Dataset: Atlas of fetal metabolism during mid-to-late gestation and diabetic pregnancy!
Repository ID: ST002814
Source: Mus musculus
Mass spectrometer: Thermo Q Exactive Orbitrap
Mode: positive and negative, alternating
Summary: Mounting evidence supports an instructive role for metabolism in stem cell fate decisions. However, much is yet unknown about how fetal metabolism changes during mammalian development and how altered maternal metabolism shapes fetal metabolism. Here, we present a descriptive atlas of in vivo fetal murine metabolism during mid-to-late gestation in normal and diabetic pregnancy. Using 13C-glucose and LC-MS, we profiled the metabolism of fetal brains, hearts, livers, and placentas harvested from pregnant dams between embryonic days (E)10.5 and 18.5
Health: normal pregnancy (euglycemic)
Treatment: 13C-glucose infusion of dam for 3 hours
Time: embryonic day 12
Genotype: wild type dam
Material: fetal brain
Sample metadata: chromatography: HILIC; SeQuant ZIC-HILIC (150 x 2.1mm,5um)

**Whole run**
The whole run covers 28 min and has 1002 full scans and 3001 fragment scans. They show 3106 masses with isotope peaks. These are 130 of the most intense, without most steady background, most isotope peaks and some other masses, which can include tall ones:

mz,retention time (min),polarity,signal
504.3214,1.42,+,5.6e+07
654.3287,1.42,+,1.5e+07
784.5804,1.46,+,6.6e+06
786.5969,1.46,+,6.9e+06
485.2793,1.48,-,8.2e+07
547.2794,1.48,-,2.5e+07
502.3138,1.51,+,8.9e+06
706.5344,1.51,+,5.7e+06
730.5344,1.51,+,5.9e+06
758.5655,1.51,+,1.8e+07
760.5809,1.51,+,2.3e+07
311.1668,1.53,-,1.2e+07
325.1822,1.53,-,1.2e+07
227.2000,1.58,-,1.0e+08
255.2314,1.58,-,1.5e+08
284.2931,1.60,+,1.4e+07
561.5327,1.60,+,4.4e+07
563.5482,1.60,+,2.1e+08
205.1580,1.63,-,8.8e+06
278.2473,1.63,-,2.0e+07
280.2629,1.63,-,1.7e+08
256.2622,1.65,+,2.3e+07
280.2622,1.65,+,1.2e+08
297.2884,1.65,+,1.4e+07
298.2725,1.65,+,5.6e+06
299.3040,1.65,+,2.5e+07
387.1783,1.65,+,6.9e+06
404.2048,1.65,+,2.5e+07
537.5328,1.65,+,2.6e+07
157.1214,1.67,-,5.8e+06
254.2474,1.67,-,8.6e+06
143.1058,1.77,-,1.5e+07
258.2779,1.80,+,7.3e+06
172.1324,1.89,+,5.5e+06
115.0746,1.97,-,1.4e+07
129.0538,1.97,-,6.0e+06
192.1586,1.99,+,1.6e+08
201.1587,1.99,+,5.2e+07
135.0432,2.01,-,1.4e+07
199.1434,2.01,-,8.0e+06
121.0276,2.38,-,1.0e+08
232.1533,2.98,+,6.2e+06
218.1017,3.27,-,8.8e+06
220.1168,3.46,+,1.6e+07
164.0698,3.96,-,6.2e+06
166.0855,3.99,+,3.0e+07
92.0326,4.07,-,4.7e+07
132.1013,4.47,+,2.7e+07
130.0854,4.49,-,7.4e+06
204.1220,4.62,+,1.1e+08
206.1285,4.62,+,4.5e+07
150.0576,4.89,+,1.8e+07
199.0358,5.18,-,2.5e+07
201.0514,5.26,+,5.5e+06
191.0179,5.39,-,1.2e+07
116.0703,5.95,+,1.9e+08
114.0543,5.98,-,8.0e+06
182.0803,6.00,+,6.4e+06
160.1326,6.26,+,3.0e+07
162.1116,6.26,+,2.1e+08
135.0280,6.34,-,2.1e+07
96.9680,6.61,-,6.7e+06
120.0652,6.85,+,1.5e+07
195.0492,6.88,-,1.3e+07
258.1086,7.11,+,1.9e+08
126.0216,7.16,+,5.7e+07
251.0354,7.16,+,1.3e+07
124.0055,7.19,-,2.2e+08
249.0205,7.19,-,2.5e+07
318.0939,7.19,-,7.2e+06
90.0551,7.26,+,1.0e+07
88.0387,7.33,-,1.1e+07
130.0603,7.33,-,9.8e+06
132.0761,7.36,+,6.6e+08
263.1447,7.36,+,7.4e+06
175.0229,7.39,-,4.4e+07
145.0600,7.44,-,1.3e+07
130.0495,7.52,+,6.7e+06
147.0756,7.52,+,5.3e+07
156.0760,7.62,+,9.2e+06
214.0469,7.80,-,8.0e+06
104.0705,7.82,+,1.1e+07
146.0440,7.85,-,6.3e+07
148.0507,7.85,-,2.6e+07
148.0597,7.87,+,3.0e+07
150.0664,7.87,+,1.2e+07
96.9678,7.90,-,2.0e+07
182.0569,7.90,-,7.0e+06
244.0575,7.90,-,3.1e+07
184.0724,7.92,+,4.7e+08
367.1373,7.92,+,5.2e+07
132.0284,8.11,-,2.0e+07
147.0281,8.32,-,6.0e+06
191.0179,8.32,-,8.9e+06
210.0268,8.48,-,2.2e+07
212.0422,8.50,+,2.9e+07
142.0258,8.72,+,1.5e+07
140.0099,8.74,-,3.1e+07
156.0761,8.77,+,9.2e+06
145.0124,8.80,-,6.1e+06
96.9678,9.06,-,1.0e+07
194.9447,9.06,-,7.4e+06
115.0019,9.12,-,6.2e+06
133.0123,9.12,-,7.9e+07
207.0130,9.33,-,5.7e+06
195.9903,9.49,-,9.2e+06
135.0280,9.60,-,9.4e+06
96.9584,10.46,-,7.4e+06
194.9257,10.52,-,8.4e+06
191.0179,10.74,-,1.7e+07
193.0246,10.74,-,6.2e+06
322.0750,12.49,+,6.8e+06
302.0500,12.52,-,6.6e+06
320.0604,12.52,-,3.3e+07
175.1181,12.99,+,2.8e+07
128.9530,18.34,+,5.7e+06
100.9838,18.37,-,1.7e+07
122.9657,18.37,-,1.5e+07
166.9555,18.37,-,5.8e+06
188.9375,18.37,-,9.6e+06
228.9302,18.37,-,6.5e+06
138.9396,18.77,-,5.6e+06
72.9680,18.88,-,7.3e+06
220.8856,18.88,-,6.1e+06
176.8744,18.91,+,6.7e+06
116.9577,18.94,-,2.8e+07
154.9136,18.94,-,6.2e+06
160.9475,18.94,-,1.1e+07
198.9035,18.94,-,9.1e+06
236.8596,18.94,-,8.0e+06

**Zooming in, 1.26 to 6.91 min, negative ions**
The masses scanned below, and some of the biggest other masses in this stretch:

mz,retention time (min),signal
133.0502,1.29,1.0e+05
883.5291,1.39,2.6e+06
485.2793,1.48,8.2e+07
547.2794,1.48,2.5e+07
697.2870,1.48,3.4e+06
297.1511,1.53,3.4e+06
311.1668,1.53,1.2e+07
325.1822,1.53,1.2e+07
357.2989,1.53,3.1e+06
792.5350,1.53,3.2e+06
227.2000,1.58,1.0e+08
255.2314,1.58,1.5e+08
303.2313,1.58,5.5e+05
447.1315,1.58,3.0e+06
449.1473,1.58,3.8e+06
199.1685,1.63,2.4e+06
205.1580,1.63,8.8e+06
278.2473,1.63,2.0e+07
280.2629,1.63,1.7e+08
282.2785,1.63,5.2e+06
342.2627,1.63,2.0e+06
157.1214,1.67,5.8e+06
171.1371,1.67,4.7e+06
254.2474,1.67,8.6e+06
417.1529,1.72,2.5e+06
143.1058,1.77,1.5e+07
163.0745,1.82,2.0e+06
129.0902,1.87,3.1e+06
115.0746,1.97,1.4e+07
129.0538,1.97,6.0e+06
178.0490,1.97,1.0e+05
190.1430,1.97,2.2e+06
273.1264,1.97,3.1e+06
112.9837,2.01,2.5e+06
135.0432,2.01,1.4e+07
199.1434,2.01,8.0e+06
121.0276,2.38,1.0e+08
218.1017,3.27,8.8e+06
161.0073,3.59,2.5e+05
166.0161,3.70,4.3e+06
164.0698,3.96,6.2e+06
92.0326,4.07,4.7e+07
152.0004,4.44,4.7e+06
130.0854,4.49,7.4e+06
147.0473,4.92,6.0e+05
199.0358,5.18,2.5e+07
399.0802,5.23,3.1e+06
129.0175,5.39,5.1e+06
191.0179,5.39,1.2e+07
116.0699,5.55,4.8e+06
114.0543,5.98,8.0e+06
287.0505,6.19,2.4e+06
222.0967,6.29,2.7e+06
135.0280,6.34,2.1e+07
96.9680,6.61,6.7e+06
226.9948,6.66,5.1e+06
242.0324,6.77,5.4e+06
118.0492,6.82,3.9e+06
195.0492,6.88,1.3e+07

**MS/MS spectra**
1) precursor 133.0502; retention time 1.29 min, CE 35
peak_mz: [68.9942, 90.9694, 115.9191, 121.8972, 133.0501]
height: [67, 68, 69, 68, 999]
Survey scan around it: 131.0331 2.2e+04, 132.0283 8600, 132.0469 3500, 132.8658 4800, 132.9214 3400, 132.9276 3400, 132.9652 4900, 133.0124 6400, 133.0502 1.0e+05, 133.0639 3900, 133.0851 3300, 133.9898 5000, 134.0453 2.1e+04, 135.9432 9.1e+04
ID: Best ion formula, uncertain: C5H9O4-.

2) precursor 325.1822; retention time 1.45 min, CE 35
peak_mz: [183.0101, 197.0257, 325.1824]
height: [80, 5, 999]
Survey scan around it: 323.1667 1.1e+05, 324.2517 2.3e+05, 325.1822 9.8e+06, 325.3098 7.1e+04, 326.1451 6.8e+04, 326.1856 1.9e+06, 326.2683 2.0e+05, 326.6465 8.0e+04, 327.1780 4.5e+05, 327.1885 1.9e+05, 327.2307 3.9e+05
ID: The ion is C18H29O3S-. This scan alone may not settle the call.

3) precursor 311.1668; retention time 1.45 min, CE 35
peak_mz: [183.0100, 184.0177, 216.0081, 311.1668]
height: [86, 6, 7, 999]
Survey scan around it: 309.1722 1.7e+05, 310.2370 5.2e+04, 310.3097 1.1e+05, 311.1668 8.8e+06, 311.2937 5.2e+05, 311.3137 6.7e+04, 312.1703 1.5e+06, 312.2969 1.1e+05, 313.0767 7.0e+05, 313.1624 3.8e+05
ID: The ion is C17H27O3S-. This scan alone may not settle the call.

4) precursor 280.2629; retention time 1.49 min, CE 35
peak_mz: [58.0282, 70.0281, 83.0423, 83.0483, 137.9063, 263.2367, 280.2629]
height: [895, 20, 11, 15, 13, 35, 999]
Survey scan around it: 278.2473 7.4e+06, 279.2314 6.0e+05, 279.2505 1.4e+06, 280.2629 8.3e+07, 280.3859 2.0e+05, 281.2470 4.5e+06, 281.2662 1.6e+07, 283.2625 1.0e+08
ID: The ion is C18H34NO-.

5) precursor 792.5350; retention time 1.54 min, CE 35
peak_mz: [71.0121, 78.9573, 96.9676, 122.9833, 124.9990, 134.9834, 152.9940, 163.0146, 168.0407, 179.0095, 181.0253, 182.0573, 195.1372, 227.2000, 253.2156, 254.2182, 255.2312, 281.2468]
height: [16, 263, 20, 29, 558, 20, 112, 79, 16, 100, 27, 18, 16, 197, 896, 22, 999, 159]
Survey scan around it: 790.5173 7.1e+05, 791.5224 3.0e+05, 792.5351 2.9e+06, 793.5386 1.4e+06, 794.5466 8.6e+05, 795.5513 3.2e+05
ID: [M-H]- of C41H80NO11P; a weak lead is CCCCCCCCCCCCCCCC(=O)OCC(COP(=O)(O)OCCNC(=O)OCCOC)OC(=O)CCCCCCCCCCCCCCC or something close to it. Confidence 0.51.
Assigned peaks:
281.2468 C18H33O2-
255.2312 C16H31O2-
253.2156 C16H29O2-
227.2000 C14H27O2-

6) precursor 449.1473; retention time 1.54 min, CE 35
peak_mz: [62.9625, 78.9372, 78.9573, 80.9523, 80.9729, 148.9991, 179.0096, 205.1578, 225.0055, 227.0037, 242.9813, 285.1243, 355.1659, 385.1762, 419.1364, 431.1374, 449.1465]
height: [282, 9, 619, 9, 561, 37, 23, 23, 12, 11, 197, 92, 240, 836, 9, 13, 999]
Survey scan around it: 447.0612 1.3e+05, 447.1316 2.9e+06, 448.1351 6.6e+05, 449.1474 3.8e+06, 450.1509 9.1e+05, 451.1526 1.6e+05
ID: Ion C19H31O8P2-, likely [M-H]- of C19H32O8P2; structure open.

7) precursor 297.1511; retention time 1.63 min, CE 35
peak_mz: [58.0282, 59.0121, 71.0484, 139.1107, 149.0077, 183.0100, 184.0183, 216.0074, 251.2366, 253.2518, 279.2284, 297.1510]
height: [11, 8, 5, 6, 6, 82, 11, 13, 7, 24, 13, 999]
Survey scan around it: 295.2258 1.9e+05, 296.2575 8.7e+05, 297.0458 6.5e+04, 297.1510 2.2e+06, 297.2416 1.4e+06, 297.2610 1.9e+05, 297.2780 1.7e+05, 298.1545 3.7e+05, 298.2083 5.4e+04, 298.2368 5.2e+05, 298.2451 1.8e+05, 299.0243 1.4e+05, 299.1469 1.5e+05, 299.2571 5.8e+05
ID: Ion C16H25O3S-, likely [M-H]- of C16H26O3S; structure open.

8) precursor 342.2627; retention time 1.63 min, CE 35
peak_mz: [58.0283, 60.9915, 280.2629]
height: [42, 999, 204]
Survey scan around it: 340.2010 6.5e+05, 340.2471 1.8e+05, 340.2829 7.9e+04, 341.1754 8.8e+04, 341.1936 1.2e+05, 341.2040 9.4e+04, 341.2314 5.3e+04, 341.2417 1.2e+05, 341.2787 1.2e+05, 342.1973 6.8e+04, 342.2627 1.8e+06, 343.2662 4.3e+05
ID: The ion is C19H36NO4-. Another ion of the same compound would help confirm this. Much of the strong signal is not assigned to this ion.

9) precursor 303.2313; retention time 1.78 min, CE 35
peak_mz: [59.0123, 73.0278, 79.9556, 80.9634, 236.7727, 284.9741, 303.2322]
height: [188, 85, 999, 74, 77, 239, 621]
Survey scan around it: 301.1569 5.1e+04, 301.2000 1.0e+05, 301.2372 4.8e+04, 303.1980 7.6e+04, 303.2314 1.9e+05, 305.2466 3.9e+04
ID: Best ion formula, uncertain: C20H31O2-.

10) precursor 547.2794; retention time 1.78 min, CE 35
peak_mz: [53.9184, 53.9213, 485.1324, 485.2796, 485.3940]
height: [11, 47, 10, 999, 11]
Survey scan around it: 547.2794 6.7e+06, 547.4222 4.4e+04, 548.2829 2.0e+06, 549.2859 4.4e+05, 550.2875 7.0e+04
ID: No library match. Ranked ion formulas (unconfirmed): C30H44O7P-, score 0.46.

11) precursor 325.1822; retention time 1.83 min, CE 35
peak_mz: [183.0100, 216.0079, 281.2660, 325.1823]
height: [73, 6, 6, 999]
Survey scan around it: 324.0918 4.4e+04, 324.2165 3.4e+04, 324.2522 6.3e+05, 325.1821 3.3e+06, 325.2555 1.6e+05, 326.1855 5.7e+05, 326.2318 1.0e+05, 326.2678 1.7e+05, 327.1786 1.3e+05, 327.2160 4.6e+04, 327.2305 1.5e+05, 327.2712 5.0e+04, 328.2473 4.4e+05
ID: Best ion formula, uncertain: C18H29O3S-.

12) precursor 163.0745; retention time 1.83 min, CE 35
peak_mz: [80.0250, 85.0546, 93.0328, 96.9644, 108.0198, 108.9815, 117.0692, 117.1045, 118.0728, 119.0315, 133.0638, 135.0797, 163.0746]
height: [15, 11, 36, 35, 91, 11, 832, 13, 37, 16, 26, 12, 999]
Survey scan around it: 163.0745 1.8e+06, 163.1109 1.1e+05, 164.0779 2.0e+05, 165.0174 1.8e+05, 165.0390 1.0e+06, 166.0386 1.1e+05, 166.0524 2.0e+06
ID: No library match. Formula: undetermined. Losses from the precursor: CH2O2 to 117.0692. Low-mass fragments fit 108.0198 C4H2N3O-.

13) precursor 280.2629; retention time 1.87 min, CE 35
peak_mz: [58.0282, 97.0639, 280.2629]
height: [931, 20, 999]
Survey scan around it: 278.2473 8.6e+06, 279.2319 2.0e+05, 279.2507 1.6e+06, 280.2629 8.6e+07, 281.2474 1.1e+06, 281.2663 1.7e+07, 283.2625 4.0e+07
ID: The ion is C18H34NO-. This scan alone may not settle the call.

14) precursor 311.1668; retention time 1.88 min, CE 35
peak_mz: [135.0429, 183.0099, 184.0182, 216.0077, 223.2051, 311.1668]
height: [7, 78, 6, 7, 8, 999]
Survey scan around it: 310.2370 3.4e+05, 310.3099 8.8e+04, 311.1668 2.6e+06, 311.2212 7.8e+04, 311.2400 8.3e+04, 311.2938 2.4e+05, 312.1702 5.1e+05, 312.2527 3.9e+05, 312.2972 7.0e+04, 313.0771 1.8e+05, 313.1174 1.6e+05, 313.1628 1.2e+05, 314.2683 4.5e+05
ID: Best ion formula, uncertain: C17H27O3S-.

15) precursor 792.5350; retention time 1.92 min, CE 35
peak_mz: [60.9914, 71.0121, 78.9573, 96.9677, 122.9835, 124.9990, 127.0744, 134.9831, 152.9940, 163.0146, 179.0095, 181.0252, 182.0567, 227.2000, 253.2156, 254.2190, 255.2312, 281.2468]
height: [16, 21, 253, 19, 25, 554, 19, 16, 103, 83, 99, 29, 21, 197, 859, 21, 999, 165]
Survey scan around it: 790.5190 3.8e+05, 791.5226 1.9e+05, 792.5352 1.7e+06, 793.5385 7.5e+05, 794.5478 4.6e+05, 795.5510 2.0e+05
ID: [M-H]- of C41H80NO11P; a weak lead is CCCCCCCCCCCCCCCC(=O)OCC(COP(=O)(O)OCCNC(=O)OCCOC)OC(=O)CCCCCCCCCCCCCCC or something close to it. Confidence 0.51.
Assigned peaks:
281.2468 C18H33O2-
255.2312 C16H31O2-
253.2156 C16H29O2-
227.2000 C14H27O2-

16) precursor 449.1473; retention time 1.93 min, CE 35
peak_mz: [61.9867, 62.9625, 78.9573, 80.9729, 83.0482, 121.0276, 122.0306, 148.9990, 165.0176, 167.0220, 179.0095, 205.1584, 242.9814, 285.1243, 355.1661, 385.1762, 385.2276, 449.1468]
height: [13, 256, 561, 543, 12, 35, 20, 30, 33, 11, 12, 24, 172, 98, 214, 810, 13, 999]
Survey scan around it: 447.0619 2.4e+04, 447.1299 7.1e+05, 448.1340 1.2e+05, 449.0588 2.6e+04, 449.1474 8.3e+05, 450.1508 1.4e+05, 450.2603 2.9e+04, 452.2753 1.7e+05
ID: Ion C19H31O8P2-, likely [M-H]- of C19H32O8P2; structure open.

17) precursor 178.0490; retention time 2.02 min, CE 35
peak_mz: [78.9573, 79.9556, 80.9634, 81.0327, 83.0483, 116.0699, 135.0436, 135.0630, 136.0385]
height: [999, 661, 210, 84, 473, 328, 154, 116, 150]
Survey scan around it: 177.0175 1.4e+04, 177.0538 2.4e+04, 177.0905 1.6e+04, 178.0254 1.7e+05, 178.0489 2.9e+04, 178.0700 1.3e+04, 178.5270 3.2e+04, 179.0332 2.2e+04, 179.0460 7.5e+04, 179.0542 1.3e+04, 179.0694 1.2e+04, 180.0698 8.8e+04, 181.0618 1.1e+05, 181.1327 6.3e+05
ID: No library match. Formula: undetermined. The spectrum may be mixed.

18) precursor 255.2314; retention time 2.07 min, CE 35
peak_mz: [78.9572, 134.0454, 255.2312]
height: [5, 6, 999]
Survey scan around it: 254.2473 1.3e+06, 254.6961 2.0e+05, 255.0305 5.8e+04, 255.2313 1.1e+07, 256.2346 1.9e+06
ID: Ion C16H31O2-, likely [M-H]- of C16H32O2; structure open.

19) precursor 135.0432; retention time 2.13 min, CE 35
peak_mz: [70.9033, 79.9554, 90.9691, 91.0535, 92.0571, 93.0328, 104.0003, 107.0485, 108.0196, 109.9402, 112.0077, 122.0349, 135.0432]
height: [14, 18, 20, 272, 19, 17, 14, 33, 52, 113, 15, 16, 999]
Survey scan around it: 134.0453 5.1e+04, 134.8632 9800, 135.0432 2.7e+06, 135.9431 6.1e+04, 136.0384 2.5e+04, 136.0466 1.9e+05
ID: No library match. Formula: undetermined. Losses from the precursor: CO to 107.0485, CO2 to 91.0535. Low-mass fragments fit 122.0349 C5H4N3O-, 108.0196 C4H2N3O-.

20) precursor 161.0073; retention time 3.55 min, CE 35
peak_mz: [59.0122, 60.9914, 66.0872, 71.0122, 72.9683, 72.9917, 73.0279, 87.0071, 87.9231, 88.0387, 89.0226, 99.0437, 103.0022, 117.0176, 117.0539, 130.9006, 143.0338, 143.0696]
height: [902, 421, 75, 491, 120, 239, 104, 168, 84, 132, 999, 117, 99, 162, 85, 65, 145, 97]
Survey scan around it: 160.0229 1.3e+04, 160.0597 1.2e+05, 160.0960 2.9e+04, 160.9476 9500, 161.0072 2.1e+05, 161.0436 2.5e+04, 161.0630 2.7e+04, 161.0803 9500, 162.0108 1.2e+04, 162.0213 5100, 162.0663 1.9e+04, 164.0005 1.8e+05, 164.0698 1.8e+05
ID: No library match. Formula: undetermined. Losses from the precursor: CO2 to 117.0176, C2H2O3 to 87.0071.

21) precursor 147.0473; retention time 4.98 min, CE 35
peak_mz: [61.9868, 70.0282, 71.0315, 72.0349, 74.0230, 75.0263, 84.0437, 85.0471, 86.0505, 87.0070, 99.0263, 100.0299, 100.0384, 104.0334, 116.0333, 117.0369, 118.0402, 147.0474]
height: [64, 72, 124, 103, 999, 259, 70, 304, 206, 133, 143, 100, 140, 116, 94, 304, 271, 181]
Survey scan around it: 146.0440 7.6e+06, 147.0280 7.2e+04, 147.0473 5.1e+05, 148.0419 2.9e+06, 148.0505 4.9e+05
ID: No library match. Formula: undetermined. Losses from the precursor: CH2O to 117.0369.

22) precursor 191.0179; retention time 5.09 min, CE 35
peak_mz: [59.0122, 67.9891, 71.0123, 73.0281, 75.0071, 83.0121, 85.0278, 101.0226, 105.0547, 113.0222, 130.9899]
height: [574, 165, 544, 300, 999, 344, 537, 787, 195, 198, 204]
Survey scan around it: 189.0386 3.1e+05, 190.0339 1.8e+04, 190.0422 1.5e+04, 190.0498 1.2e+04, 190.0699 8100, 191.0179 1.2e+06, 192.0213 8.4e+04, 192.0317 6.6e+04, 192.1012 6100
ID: The ion is C6H7O7-. This scan alone may not settle the call. Much of the strong signal is not assigned to this ion.

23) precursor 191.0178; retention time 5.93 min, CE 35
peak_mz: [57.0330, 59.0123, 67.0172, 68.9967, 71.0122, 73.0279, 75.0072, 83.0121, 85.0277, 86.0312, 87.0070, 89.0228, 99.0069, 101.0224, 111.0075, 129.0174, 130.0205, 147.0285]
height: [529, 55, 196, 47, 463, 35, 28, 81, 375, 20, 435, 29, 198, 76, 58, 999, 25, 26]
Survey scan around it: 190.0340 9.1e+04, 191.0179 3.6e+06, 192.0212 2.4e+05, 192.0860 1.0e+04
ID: The ion is C6H7O7-. Much of the strong signal is not assigned to this ion.

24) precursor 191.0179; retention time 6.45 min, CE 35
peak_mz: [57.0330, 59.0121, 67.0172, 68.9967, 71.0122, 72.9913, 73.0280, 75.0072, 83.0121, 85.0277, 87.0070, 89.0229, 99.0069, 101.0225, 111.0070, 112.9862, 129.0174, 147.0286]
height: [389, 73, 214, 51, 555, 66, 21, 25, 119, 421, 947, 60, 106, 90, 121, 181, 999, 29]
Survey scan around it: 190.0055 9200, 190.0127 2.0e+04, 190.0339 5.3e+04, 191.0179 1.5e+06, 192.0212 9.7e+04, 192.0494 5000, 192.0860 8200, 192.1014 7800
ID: The ion is C6H7O7-. Much of the strong signal is not assigned to this ion.

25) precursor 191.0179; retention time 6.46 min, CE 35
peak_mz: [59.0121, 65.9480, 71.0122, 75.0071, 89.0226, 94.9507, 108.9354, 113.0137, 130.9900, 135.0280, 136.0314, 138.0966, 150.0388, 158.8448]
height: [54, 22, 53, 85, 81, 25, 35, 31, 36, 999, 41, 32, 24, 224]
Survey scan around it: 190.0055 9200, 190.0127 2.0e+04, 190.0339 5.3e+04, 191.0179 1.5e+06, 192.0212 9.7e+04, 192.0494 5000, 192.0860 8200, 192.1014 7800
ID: Best ion formula, uncertain: C6H7O7-. This scan alone may not settle the call. Much of the strong signal is not assigned to this ion.

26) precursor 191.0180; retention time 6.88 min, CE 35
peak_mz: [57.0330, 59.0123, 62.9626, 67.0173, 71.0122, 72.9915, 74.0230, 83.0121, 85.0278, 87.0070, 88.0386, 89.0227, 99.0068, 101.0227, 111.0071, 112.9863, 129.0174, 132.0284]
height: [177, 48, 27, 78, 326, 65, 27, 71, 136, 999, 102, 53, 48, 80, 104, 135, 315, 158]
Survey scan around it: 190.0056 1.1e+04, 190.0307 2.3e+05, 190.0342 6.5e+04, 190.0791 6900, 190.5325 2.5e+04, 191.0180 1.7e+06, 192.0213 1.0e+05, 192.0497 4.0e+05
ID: The ion is C6H7O7-. Much of the strong signal is not assigned to this ion.

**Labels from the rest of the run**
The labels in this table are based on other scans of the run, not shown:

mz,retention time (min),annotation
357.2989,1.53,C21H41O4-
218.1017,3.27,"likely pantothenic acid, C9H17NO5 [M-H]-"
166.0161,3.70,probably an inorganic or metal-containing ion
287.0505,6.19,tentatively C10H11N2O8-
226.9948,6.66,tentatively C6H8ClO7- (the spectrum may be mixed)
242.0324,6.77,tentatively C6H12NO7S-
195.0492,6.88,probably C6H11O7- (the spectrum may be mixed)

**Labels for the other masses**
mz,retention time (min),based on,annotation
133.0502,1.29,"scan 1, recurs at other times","tentatively C5H9O4- (perhaps background, or a peak's tail)"
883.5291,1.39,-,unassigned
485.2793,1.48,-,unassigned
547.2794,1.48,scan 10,unassigned
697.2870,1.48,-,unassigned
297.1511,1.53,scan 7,probably C16H26O3S [M-H]-
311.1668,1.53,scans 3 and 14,probably C17H27O3S-
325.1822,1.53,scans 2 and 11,probably C18H29O3S-
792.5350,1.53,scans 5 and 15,"tentatively CCCCCCCCCCCCCCCC(=O)OCC(COP(=O)(O)OCCNC(=O)OCCOC)OC(=O)CCCCCCCCCCCCCCC or an isomer, C41H80NO11P [M-H]-"
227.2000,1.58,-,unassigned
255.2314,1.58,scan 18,probably C16H32O2 [M-H]-
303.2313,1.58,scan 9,tentatively C20H31O2-
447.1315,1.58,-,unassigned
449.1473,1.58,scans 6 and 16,probably C19H32O8P2 [M-H]-
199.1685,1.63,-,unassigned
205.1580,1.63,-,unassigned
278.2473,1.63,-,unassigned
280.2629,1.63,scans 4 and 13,probably C18H34NO-
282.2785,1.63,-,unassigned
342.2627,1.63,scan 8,probably C19H36NO4- (the spectrum may be mixed)
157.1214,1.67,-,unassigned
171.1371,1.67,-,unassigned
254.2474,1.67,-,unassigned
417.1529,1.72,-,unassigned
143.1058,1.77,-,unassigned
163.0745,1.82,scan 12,unassigned
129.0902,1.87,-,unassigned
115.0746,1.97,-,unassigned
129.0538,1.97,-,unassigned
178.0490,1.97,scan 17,unassigned
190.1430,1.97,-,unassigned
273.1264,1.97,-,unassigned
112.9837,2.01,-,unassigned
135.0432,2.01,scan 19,unassigned
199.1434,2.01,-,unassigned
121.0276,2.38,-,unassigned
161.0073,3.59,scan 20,unassigned
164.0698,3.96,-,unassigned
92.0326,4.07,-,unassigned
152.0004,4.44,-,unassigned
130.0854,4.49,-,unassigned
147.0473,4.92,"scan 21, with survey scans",probably an isotope peak of 146.0440
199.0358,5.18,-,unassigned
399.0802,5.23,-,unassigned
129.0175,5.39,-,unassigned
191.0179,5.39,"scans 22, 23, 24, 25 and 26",probably C6H7O7- (the spectrum may be mixed)
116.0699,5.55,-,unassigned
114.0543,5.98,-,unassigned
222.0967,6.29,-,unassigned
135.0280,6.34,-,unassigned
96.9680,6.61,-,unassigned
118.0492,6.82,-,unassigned